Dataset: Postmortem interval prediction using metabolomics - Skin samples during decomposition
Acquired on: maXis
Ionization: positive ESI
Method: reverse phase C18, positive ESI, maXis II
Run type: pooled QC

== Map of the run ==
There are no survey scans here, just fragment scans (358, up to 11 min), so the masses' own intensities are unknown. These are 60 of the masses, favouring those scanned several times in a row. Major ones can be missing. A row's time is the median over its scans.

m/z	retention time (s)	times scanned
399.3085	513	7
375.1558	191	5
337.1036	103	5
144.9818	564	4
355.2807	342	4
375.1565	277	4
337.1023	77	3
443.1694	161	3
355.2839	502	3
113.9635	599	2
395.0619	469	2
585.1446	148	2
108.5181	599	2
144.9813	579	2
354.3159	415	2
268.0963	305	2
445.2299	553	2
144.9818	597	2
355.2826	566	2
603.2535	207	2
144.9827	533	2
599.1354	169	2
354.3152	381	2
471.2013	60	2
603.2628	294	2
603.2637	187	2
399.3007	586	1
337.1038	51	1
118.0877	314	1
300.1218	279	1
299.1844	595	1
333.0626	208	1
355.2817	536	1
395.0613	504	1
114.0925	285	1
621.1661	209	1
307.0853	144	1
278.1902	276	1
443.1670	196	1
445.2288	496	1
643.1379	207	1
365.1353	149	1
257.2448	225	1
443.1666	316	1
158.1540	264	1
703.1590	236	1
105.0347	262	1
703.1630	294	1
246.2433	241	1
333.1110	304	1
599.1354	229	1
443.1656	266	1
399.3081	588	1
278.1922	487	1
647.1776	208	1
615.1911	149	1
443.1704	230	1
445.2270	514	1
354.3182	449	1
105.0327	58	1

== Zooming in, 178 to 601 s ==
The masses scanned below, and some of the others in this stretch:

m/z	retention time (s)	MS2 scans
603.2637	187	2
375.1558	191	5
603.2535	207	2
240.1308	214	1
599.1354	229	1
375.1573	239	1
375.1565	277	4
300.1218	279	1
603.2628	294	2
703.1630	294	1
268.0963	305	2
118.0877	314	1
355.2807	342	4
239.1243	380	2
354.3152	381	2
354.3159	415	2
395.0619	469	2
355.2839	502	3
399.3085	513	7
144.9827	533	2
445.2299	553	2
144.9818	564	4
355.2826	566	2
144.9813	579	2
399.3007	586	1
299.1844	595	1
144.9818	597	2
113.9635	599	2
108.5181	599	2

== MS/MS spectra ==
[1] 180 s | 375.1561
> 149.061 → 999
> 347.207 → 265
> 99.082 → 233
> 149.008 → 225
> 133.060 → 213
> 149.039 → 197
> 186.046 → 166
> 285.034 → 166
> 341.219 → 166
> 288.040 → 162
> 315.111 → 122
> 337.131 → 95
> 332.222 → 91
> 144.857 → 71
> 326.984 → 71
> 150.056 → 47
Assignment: Ranked ion formulas (unconfirmed): C19H23N2O6+, score 0.10.

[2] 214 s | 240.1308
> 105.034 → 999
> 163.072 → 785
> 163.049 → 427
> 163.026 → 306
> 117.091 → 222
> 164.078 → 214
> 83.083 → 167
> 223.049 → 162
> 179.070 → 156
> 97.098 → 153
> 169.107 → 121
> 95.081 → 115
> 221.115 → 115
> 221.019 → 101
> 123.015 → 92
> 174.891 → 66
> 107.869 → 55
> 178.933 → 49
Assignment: Ion formula C13H19O4+; adduct and structure open. What was isolated is the M+1 isotope of that ion.

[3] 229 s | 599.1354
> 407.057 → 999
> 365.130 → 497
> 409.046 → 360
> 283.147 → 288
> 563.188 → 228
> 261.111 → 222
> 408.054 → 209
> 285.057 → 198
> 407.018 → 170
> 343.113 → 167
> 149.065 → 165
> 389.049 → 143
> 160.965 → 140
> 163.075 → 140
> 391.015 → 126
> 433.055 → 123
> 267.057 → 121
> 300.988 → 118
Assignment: Ranked ion formulas (unconfirmed): C22H32O17P+, score 0.14.

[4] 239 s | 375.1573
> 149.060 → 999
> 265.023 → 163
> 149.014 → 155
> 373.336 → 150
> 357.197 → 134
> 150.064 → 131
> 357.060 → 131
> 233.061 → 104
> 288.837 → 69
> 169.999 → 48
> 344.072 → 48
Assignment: Ion formula probably C24H23O4+.
Fragment ions: 233.061: C16H9O2+; 149.060: C9H9O2+
Ranked candidates for C24H22O4 [M+H]+: 0.46 COc1ccc(C(=O)c2cccc(C(=O)c3ccc(OC)c(C)c3)c2)cc1C; 0.54 other

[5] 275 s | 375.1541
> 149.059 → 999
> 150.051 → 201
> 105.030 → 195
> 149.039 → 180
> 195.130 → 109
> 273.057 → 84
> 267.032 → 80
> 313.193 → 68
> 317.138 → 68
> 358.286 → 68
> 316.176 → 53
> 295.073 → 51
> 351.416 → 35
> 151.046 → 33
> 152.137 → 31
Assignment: Ion formula probably C19H23N2O6+.
Fragment ions: 317.138: C18H21O5+ (CH2N2O lost); 295.073: C16H11N2O4+; 149.059: C9H9O2+; 105.030: C2H5N2O3+

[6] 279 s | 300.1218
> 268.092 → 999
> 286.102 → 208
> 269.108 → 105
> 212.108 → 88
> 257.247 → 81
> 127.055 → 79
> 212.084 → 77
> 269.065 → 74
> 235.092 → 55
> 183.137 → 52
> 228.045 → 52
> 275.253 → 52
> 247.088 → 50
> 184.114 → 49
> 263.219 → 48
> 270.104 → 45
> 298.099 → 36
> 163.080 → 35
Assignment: Ion formula C17H18NO4+; adduct and structure open. A better scan would help confirm this. Much of the strong signal is not assigned to this ion.

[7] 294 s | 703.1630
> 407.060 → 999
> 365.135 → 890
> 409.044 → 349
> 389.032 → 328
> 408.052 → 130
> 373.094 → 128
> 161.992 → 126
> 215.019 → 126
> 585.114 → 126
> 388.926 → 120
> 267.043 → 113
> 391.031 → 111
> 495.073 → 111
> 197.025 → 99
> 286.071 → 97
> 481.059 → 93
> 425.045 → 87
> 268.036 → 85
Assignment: Ranked ion formulas (unconfirmed): C28H35N2O17S+, score 0.16.

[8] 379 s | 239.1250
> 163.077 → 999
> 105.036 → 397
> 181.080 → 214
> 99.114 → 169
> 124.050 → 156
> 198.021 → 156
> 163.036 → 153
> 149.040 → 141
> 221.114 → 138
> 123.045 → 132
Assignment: Ion formula C13H19O4+; adduct and structure open. A better scan would help confirm this. Much of the strong signal is not assigned to this ion.

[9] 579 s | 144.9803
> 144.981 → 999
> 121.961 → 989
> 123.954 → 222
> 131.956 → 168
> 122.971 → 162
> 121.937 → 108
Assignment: Likely inorganic or metal-containing ion. A better scan would help confirm this.

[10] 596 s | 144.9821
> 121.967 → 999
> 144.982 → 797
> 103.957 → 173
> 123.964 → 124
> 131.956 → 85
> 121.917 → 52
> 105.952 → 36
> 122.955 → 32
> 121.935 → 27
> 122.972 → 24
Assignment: Likely inorganic or metal-containing ion.

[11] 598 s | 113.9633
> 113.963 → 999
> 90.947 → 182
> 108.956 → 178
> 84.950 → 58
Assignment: Likely iron adduct ion: FeC2H4NO+. A better scan would help confirm this.

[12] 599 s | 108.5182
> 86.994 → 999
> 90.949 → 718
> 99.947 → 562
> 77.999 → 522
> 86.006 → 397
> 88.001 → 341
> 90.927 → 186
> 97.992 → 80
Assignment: Likely inorganic or metal-containing ion. A better scan would help confirm this.

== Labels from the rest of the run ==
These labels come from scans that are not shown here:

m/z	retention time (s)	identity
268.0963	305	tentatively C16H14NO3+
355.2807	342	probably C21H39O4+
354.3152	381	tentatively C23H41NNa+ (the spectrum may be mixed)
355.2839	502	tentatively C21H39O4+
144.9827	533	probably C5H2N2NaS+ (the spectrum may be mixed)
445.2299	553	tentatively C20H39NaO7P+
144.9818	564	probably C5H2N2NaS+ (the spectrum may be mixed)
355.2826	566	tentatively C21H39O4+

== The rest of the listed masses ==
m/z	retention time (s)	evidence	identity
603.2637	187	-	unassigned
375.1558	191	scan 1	unassigned
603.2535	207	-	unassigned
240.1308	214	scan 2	perhaps an isotope peak of C13H19O4+
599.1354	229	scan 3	unassigned
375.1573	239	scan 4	tentatively C24H23O4+
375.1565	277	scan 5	tentatively C19H23N2O6+
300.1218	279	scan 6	probably C17H18NO4+ (the spectrum may be mixed)
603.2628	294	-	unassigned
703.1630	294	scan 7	unassigned
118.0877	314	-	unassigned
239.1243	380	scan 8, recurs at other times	probably C13H19O4+ (the spectrum may be mixed) (perhaps background, or a peak's tail)
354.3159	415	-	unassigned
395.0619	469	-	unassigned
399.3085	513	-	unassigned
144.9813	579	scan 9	probably an inorganic or metal-containing ion
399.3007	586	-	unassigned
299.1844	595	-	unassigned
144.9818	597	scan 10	probably an inorganic or metal-containing ion
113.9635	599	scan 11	probably an iron adduct ion
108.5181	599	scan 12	probably an inorganic or metal-containing ion